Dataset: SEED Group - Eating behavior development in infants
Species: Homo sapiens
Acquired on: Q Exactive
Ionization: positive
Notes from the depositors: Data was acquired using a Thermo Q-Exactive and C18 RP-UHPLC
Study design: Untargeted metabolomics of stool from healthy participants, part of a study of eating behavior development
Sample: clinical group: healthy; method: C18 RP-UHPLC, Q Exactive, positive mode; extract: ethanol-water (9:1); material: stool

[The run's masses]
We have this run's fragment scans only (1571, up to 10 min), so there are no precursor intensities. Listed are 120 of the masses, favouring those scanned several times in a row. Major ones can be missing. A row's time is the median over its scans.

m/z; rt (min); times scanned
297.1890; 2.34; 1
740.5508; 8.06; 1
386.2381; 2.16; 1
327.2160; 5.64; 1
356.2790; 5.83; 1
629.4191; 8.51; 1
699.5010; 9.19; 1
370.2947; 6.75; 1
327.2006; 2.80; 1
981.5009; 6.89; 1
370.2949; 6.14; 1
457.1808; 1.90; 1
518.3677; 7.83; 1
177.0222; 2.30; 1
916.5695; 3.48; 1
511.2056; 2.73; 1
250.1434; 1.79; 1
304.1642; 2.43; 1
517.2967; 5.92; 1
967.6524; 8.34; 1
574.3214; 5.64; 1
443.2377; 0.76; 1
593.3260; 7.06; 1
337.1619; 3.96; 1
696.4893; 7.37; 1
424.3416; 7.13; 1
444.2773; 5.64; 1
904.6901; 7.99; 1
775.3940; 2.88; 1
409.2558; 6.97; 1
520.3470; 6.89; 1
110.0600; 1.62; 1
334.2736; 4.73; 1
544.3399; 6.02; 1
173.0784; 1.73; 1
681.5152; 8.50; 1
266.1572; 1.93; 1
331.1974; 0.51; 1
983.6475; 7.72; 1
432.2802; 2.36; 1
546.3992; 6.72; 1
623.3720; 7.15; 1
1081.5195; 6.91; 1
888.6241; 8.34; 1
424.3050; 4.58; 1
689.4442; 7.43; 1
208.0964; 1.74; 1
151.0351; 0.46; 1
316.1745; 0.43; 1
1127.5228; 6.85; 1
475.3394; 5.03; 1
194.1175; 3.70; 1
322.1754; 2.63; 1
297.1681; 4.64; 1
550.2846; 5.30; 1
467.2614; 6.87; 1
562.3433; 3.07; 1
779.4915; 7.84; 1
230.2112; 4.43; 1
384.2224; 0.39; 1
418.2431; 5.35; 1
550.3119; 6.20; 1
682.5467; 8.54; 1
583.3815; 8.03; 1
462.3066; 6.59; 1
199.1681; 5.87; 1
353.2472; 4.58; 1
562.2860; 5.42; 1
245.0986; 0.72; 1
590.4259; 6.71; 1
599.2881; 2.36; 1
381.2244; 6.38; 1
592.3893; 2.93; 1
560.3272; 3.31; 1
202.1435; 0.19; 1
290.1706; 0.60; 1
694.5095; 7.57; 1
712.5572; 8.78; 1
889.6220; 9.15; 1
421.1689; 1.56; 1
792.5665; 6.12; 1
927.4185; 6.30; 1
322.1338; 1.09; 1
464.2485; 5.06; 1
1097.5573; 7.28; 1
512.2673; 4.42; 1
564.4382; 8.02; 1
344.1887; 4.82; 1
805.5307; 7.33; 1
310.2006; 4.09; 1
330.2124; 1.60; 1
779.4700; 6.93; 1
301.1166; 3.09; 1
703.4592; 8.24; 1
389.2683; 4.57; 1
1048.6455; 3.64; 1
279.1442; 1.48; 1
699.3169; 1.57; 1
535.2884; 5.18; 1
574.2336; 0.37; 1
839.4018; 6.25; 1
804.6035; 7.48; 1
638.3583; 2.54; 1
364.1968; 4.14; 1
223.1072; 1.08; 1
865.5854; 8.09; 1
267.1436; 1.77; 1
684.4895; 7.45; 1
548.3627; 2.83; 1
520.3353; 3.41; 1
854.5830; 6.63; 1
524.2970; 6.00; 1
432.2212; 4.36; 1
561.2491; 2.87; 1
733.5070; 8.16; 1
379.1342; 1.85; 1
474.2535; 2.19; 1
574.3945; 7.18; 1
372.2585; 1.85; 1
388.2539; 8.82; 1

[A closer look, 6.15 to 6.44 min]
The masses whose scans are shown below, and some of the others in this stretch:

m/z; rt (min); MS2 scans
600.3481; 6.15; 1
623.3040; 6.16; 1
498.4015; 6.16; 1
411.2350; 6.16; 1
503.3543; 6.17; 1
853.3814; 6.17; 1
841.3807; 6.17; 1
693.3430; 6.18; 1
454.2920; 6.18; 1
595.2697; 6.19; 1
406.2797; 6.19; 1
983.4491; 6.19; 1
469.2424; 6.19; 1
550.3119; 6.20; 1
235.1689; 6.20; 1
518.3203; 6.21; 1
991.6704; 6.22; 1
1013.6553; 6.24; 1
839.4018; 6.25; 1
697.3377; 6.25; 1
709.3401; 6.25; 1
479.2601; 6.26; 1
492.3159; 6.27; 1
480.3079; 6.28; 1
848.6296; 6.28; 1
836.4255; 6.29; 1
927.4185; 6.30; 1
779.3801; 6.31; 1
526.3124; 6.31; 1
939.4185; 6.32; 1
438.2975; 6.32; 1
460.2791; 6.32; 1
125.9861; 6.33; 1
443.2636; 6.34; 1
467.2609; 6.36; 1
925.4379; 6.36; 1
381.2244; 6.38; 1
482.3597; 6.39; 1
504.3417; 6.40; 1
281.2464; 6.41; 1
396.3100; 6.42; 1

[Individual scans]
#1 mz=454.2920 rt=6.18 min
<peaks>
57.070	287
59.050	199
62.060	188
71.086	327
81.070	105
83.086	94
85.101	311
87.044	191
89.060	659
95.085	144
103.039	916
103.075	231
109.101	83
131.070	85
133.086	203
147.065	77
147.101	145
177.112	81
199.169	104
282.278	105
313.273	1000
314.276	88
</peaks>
Lipid: LPE 16:0 (C21H44NO7P, [M+H]+).
Peak formulas, by exact mass:
- 313.273 C19H37O3+
- 282.278 C18H36NO+
- 199.169 C12H23O2+
- 177.112 C8H17O4+
- 147.101 C7H15O3+
- 147.065 C6H11O4+
- 131.070 C6H11O3+
- 109.101 C8H13+
- 103.075 C5H11O2+
- 103.039 C4H7O3+
- 95.085 C7H11+
- 89.060 C4H9O2+
- 87.044 C4H7O2+
- 85.101 C6H13+
- 83.086 C6H11+
- 81.070 C6H9+
- 71.086 C5H11+
- 62.060 C2H8NO+
- 59.050 C3H7O+
- 57.070 C4H9+

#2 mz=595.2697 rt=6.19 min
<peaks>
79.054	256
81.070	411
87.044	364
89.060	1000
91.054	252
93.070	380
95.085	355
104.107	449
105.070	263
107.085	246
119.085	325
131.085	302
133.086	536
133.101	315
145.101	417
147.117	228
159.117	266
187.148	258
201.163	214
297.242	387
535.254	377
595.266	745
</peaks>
Formula candidates: C25H43N2O14+, score 0.63. Assuming C25H43N2O14+: peaks explained: 297.242 C18H33O3+, 201.163 C15H21+, 187.148 C14H19+, 159.117 C12H15+, 147.117 C11H15+, 145.101 C11H13+, 131.085 C10H11+, 119.085 C9H11+, 107.085 C8H11+, 105.070 C8H9+, 104.107 C5H14NO+, 95.085 C7H11+, 93.070 C7H9+, 91.054 C7H7+, 89.060 C4H9O2+, 87.044 C4H7O2+, 81.070 C6H9+, 79.054 C6H7+.

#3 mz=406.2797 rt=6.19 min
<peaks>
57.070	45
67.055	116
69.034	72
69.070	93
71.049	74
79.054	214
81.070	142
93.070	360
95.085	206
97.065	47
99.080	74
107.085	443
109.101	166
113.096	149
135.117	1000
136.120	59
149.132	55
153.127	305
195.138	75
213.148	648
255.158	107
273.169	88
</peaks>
Likely formula C20H36O7 ([M+NH4]+, ion C20H40NO7+).
Peak formulas, by exact mass:
- 273.169 C14H25O5+
- 213.148 C12H21O3+
- 195.138 C12H19O2+
- 153.127 C10H17O+
- 149.132 C11H17+
- 135.117 C10H15+
- 113.096 C7H13O+
- 109.101 C8H13+
- 107.085 C8H11+
- 99.080 C6H11O+
- 97.065 C6H9O+
- 95.085 C7H11+
- 93.070 C7H9+
- 81.070 C6H9+
- 79.054 C6H7+
- 71.049 C4H7O+
- 69.070 C5H9+
- 69.034 C4H5O+
- 67.055 C5H7+
- 57.070 C4H9+

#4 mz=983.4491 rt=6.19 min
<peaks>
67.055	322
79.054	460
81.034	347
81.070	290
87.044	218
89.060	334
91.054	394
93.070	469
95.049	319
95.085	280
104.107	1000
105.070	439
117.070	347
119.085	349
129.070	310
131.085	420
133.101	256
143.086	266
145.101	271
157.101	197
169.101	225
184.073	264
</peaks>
Small ions: 169.101 C13H13+, 157.101 C12H13+, 145.101 C11H13+, 143.086 C11H11+, 131.085 C10H11+, 129.070 C10H9+, 119.085 C9H11+, 117.070 C9H9+, 105.070 C8H9+, 104.107 C5H14NO+, 95.085 C7H11+, 95.049 C6H7O+, 93.070 C7H9+, 91.054 C7H7+, 89.060 C4H9O2+, 87.044 C4H7O2+, 81.070 C6H9+, 81.034 C5H5O+, 79.054 C6H7+, 67.055 C5H7+.

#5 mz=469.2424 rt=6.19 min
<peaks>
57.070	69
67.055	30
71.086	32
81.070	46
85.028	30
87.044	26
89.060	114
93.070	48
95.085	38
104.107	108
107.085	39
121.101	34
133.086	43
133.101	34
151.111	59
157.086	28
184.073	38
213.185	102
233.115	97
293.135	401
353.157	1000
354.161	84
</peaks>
Likely formula C22H38O9 ([M+Na]+, ion C22H38NaO9+).
Peak formulas, by exact mass:
- 353.157 C16H26NaO7+
- 293.135 C14H22NaO5+
- 233.115 C12H18NaO3+
- 213.185 C13H25O2+
- 151.111 C10H15O+
- 93.070 C7H9+
- 89.060 C4H9O2+
- 81.070 C6H9+
- 57.070 C4H9+

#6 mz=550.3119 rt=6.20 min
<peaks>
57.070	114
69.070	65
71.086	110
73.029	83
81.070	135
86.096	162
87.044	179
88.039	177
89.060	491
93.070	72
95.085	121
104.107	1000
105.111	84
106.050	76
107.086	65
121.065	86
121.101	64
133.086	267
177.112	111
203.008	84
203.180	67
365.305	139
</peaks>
Small ions: 121.101 C9H13+, 121.065 C8H9O+, 107.086 C8H11+, 106.050 C3H8NO3+, 104.107 C5H14NO+, 95.085 C7H11+, 93.070 C7H9+, 89.060 C4H9O2+, 88.039 C3H6NO2+, 87.044 C4H7O2+, 86.096 C5H12N+, 81.070 C6H9+, 73.029 C3H5O2+, 71.086 C5H11+, 69.070 C5H9+, 57.070 C4H9+. Formula candidates: C28H44N3O8+, score 0.33; C26H49NO9P+, score 0.16.

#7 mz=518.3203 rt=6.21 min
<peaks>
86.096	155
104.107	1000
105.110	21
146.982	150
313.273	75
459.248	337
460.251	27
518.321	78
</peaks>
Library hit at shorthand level: LPC 16:0 | C24H50NO7P | [M+Na]+.
Peak formulas, by exact mass:
- 518.321 precursor
- 459.248 C21H41NaO7P+
- 313.273 C19H37O3+
- 146.982 C2H5NaO4P+
- 104.107 C5H14NO+
- 86.096 C5H12N+

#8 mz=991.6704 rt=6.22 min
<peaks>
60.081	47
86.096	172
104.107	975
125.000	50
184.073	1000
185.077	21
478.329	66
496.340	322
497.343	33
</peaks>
Comes out with scan 7, and together they fit one molecule, C24H50NO7P, as [M+Na]+ there and [2M+H]+ here. So this ion is probably C48H101N2O14P2+.
Peak formulas, by exact mass:
- 496.340 C24H51NO7P+
- 478.329 C24H49NO6P+
- 184.073 C5H15NO4P+
- 125.000 C2H6O4P+
- 104.107 C5H14NO+
- 86.096 C5H12N+
- 60.081 C3H10N+

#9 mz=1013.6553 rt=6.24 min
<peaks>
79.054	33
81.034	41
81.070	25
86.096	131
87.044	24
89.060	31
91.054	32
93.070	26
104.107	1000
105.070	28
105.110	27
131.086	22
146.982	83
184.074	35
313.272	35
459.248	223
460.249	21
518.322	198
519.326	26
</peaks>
Appears at about the same time as scan 7, and the two masses fit one molecule, C24H50NO7P, as [M+Na]+ there and [2M+Na]+ here. That would make the ion C48H100N2NaO14P2+.
Peak formulas, by exact mass:
- 518.322 C24H50NNaO7P+
- 146.982 C2H5NaO4P+
- 104.107 C5H14NO+
- 86.096 C5H12N+
- 81.034 C5H5O+

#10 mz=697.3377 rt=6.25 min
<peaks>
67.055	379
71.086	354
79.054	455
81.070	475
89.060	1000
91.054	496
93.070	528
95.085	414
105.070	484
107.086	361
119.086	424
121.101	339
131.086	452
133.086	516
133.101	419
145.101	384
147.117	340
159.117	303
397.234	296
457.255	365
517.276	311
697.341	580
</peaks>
Neutral losses: C6H12O6 to 517.276. Small ions: 159.117 C12H15+, 147.117 C11H15+, 145.101 C11H13+, 131.086 C10H11+, 121.101 C9H13+, 119.086 C9H11+, 107.086 C8H11+, 105.070 C8H9+, 95.085 C7H11+, 93.070 C7H9+, 91.054 C7H7+, 89.060 C4H9O2+, 81.070 C6H9+, 79.054 C6H7+, 71.086 C5H11+, 67.055 C5H7+. Formula candidates: C30H53N2O16+, score 0.35.

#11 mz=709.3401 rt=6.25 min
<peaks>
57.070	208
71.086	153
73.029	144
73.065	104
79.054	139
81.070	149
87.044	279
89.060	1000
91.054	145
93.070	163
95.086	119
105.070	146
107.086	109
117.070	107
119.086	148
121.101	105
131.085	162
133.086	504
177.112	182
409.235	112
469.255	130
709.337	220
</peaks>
Small ions: 131.085 C10H11+, 121.101 C9H13+, 119.086 C9H11+, 117.070 C9H9+, 107.086 C8H11+, 105.070 C8H9+, 95.086 C7H11+, 93.070 C7H9+, 91.054 C7H7+, 89.060 C4H9O2+, 87.044 C4H7O2+, 81.070 C6H9+, 79.054 C6H7+, 73.065 C4H9O+, 73.029 C3H5O2+, 71.086 C5H11+, 57.070 C4H9+. Formula candidates: C29H58O17P+, score 0.23; C34H54NaO14+, score 0.11.

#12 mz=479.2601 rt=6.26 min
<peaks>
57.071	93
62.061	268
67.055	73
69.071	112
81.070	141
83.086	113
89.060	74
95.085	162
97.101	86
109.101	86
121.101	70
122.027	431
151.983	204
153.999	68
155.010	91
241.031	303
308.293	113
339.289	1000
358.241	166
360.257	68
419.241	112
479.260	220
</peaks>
Best ion formula, uncertain: C24H40NaO8+. This scan alone may not settle the call.
Peak formulas, by exact mass:
- 479.260 precursor
- 419.241 C22H36NaO6+
- 339.289 C21H39O3+
- 241.031 C8H10NaO7+
- 121.101 C9H13+
- 109.101 C8H13+
- 97.101 C7H13+
- 95.085 C7H11+
- 89.060 C4H9O2+
- 83.086 C6H11+
- 81.070 C6H9+

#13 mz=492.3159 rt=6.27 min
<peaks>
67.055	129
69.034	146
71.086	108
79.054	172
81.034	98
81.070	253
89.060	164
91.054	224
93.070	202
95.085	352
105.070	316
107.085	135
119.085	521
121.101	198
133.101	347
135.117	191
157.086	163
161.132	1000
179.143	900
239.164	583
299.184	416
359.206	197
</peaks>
Likely formula C24H42O9 ([M+NH4]+, ion C24H46NO9+).
Peak formulas, by exact mass:
- 359.206 C18H31O7+
- 299.184 C16H27O5+
- 239.164 C14H23O3+
- 179.143 C12H19O+
- 161.132 C12H17+
- 157.086 C8H13O3+
- 135.117 C10H15+
- 121.101 C9H13+
- 119.085 C9H11+
- 107.085 C8H11+
- 105.070 C8H9+
- 95.085 C7H11+
- 93.070 C7H9+
- 91.054 C7H7+
- 89.060 C4H9O2+
- 81.070 C6H9+
- 81.034 C5H5O+
- 79.054 C6H7+
- 71.086 C5H11+
- 69.034 C4H5O+
- 67.055 C5H7+

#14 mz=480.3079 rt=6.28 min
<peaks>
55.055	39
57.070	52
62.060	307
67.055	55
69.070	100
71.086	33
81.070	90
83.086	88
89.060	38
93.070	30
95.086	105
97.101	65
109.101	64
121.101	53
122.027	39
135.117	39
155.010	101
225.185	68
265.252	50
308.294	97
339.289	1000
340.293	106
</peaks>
[M+H]+ of LPE 18:1, C23H46NO7P (rule-based lipid annotation).
Peak formulas, by exact mass:
- 339.289 C21H39O3+
- 308.294 C20H38NO+
- 265.252 C18H33O+
- 225.185 C14H25O2+
- 155.010 C3H8O5P+
- 121.101 C9H13+
- 109.101 C8H13+
- 97.101 C7H13+
- 95.086 C7H11+
- 83.086 C6H11+
- 81.070 C6H9+
- 69.070 C5H9+
- 67.055 C5H7+
- 62.060 C2H8NO+
- 57.070 C4H9+

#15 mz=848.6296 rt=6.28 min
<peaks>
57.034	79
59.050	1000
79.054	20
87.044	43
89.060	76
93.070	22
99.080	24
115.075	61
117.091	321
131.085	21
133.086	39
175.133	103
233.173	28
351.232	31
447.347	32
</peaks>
Likely CC(O)COC(C)COC(C)COC(C)COC(C)COC(C)COC(C)COC(C)COC(C)COC(C)COC(C)COC(C)COC(C)COC(C)CO (C42H86O15, [M+NH4]+). Likely class: Organooxygen compounds.
Peak formulas, by exact mass:
- 175.133 C9H19O3+
- 117.091 C6H13O2+
- 115.075 C6H11O2+
- 89.060 C4H9O2+ from *COC(C)CO
- 87.044 C4H7O2+
- 59.050 C3H7O+
- 57.034 C3H5O+
Structure candidates for C42H86O15 [M+NH4]+, most likely first:
- 78% CC(O)COC(C)COC(C)COC(C)COC(C)COC(C)COC(C)COC(C)COC(C)COC(C)COC(C)COC(C)COC(C)COC(C)CO
- 22% something else

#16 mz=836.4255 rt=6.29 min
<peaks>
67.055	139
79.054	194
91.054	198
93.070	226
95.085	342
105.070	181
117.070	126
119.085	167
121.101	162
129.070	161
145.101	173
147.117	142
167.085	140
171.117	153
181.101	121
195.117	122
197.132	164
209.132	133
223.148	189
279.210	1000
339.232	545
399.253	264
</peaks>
Small ions: 171.117 C13H15+, 147.117 C11H15+, 145.101 C11H13+, 129.070 C10H9+, 121.101 C9H13+, 119.085 C9H11+, 117.070 C9H9+, 105.070 C8H9+, 95.085 C7H11+, 93.070 C7H9+, 91.054 C7H7+, 79.054 C6H7+, 67.055 C5H7+.

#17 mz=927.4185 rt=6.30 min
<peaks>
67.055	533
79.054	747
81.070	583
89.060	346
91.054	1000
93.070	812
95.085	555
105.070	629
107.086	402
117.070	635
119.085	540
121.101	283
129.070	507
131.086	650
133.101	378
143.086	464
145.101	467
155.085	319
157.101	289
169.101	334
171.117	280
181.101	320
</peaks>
Small ions: 171.117 C13H15+, 169.101 C13H13+, 157.101 C12H13+, 155.085 C12H11+, 145.101 C11H13+, 143.086 C11H11+, 131.086 C10H11+, 129.070 C10H9+, 121.101 C9H13+, 119.085 C9H11+, 117.070 C9H9+, 107.086 C8H11+, 105.070 C8H9+, 95.085 C7H11+, 93.070 C7H9+, 91.054 C7H7+, 89.060 C4H9O2+, 81.070 C6H9+, 79.054 C6H7+, 67.055 C5H7+.

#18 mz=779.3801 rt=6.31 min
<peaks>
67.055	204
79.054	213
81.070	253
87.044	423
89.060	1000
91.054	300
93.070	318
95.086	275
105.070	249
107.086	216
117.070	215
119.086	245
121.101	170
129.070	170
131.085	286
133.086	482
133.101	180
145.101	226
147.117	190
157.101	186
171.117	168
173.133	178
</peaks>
Small ions: 173.133 C13H17+, 171.117 C13H15+, 157.101 C12H13+, 147.117 C11H15+, 145.101 C11H13+, 131.085 C10H11+, 129.070 C10H9+, 121.101 C9H13+, 119.086 C9H11+, 117.070 C9H9+, 107.086 C8H11+, 105.070 C8H9+, 95.086 C7H11+, 93.070 C7H9+, 91.054 C7H7+, 89.060 C4H9O2+, 87.044 C4H7O2+, 81.070 C6H9+, 79.054 C6H7+, 67.055 C5H7+.

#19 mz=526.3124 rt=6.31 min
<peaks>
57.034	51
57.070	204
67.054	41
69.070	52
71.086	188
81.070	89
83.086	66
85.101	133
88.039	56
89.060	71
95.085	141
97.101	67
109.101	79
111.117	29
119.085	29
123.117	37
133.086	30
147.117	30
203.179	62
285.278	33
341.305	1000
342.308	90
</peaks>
Ion formula C24H49NO9P+; adduct and structure open. Likely class: Glycerophospholipids.
Peak formulas, by exact mass:
- 341.305 C21H41O3+
- 203.179 C15H23+
- 109.101 C8H13+
- 97.101 C7H13+
- 95.085 C7H11+
- 89.060 C4H9O2+
- 88.039 C3H6NO2+
- 85.101 C6H13+
- 83.086 C6H11+
- 81.070 C6H9+
- 71.086 C5H11+
- 69.070 C5H9+
- 67.054 C5H7+
- 57.070 C4H9+
- 57.034 C3H5O+

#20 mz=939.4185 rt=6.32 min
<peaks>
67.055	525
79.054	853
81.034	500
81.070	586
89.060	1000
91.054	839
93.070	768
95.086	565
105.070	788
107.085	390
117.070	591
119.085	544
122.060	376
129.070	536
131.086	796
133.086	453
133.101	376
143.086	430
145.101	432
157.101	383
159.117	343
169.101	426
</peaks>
Small ions: 169.101 C13H13+, 159.117 C12H15+, 157.101 C12H13+, 145.101 C11H13+, 143.086 C11H11+, 131.086 C10H11+, 129.070 C10H9+, 122.060 C7H8NO+, 119.085 C9H11+, 117.070 C9H9+, 107.085 C8H11+, 105.070 C8H9+, 95.086 C7H11+, 93.070 C7H9+, 91.054 C7H7+, 89.060 C4H9O2+, 81.070 C6H9+, 81.034 C5H5O+, 79.054 C6H7+, 67.055 C5H7+.

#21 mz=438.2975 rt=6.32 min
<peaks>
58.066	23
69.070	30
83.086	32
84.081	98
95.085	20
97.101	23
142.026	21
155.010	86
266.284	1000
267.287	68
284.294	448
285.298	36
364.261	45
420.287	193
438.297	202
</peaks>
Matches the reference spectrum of LPE O-16:1: C21H44NO6P, ion [M+H]+. The chain is known only by its carbons and double bonds.
Peak formulas, by exact mass:
- 438.297 precursor
- 420.287 C21H43NO5P+
- 364.261 C18H39NO4P+
- 284.294 C18H38NO+
- 266.284 C18H36N+
- 155.010 C3H8O5P+
- 142.026 C2H9NO4P+
- 97.101 C7H13+
- 95.085 C7H11+
- 84.081 C5H10N+
- 83.086 C6H11+

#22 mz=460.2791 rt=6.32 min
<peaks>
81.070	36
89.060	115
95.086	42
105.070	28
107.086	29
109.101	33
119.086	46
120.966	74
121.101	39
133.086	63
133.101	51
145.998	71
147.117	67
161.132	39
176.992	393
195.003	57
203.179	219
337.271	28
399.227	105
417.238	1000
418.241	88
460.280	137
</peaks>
Elutes with scan 21, and together they fit one molecule, C21H44NO6P, as [M+H]+ there and [M+Na]+ here. A weak lead: LPE O-16:1, C21H44NO6P, [M+Na]+.
Peak formulas, by exact mass:
- 460.280 precursor
- 417.238 C19H39NaO6P+
- 399.227 C19H37NaO5P+
- 203.179 C15H23+
- 195.003 C3H9NaO6P+
- 176.992 C3H7NaO5P+
- 147.117 C11H15+
- 145.998 C2H6NNaO3P+
- 119.086 C9H11+
- 95.086 C7H11+

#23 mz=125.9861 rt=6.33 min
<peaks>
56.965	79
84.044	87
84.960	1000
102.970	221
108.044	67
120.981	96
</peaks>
Reads as calcium adduct ion (CaC3H4NO2+).

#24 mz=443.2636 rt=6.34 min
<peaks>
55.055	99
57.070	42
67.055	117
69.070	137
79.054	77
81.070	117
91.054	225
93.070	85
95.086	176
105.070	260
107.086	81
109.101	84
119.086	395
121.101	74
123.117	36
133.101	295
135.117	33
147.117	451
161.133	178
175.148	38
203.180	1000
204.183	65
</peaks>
Likely formula C23H38O8 ([M+H]+, ion C23H39O8+).
Peak formulas, by exact mass:
- 203.180 C15H23+
- 161.133 C12H17+
- 147.117 C11H15+
- 121.101 C9H13+
- 119.086 C9H11+
- 109.101 C8H13+
- 107.086 C8H11+
- 105.070 C8H9+
- 95.086 C7H11+
- 93.070 C7H9+
- 91.054 C7H7+
- 81.070 C6H9+
- 79.054 C6H7+
- 69.070 C5H9+
- 67.055 C5H7+
- 57.070 C4H9+
- 55.055 C4H7+
Structure candidates for C23H38O8 [M+H]+, most likely first:
- 20% Cochliobolin E, CC(=O)OCC1C2C(COC3OC(CO)C(O)C(O)C3O)=C(C)C1(C)CCC2C(C)C
- 80% something else

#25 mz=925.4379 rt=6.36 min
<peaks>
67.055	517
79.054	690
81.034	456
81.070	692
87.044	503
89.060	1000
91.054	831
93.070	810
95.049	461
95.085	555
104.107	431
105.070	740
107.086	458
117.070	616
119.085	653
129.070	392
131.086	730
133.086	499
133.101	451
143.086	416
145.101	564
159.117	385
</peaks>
Small ions: 159.117 C12H15+, 145.101 C11H13+, 143.086 C11H11+, 131.086 C10H11+, 129.070 C10H9+, 119.085 C9H11+, 117.070 C9H9+, 107.086 C8H11+, 105.070 C8H9+, 104.107 C5H14NO+, 95.085 C7H11+, 95.049 C6H7O+, 93.070 C7H9+, 91.054 C7H7+, 89.060 C4H9O2+, 87.044 C4H7O2+, 81.070 C6H9+, 81.034 C5H5O+, 79.054 C6H7+, 67.055 C5H7+.

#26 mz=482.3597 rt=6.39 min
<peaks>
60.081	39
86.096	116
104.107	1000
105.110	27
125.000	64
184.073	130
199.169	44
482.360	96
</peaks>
Lipid LPC O-16:0 (C24H52NO6P, [M+H]+), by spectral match.
Peak formulas, by exact mass:
- 482.360 precursor
- 184.073 C5H15NO4P+
- 125.000 C2H6O4P+
- 104.107 C5H14NO+
- 86.096 C5H12N+
- 60.081 C3H10N+

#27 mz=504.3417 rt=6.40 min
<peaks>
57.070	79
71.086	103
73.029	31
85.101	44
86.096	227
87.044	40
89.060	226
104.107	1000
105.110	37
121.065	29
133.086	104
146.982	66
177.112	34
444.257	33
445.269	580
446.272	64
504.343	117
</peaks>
Comes out with scan 26, and together they fit one molecule, C24H52NO6P, as [M+H]+ there and [M+Na]+ here. A weak lead: LPC O-16:0, C24H52NO6P, [M+Na]+.
Peak formulas, by exact mass:
- 504.343 precursor
- 445.269 C21H43NaO6P+
- 146.982 C2H5NaO4P+
- 104.107 C5H14NO+
- 86.096 C5H12N+
- 85.101 C6H13+
- 71.086 C5H11+
- 57.070 C4H9+

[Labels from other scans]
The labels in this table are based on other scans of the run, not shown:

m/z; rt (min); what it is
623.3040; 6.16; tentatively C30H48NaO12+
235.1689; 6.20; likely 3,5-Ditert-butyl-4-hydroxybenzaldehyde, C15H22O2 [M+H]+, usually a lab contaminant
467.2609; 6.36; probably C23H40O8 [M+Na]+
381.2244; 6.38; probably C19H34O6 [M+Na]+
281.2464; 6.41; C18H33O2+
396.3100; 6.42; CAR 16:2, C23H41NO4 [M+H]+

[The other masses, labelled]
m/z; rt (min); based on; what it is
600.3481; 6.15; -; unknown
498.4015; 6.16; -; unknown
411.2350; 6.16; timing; probably [M+Na]+ of the molecule that gives 406.2797 (C20H36O7)
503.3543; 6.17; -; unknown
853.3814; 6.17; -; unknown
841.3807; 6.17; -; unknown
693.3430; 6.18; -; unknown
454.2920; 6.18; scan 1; LPE 16:0, C21H44NO7P [M+H]+
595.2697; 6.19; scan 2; unknown
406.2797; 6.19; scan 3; probably C20H36O7 [M+NH4]+
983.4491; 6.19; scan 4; unknown
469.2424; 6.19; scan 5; probably C22H38O9 [M+Na]+
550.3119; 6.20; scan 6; unknown
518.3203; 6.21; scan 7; putatively LPC 16:0, C24H50NO7P [M+Na]+
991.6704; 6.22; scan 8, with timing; probably [2M+H]+ of the molecule that gives 518.3203 (putatively LPC 16:0)
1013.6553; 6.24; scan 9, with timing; probably [2M+Na]+ of the molecule that gives 518.3203 (putatively LPC 16:0)
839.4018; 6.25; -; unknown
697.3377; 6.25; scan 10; unknown
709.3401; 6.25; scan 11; unknown
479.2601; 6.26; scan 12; tentatively C24H40NaO8+
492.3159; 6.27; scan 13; probably C24H42O9 [M+NH4]+
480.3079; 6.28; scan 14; LPE 18:1, C23H46NO7P [M+H]+
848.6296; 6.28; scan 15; likely CC(O)COC(C)COC(C)COC(C)COC(C)COC(C)COC(C)COC(C)COC(C)COC(C)COC(C)COC(C)COC(C)COC(C)CO, C42H86O15 [M+NH4]+, usually a lab contaminant
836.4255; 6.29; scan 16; unknown
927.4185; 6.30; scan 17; unknown
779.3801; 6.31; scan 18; unknown
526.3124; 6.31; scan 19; C24H49NO9P+
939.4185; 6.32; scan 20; unknown
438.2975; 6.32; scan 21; putatively LPE O-16:1, C21H44NO6P [M+H]+
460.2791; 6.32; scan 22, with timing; probably [M+Na]+ of the molecule that gives 438.2975 (putatively LPE O-16:1)
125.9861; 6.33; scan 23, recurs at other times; probably a calcium adduct ion (perhaps background, or a peak's tail)
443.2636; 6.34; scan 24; probably C23H38O8 [M+H]+
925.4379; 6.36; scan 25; unknown
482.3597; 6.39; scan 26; putatively LPC O-16:0, C24H52NO6P [M+H]+
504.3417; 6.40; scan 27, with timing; probably [M+Na]+ of the molecule that gives 482.3597 (putatively LPC O-16:0)

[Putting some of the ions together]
- At 6.19 min, 2 masses probably come from one molecule, C20H36O7: 406.2797 [M+NH4]+ and 411.2350 [M+Na]+.
- At 6.21 min, 3 masses probably come from one molecule, putatively LPC 16:0 (C24H50NO7P): 518.3203 [M+Na]+, 991.6704 [2M+H]+ and 1013.6553 [2M+Na]+.
- At 6.32 min, 2 masses probably come from one molecule, putatively LPE O-16:1 (C21H44NO6P): 438.2975 [M+H]+ and 460.2791 [M+Na]+.
- At 6.39 min, 2 masses probably come from one molecule, putatively LPC O-16:0 (C24H52NO6P): 482.3597 [M+H]+ and 504.3417 [M+Na]+.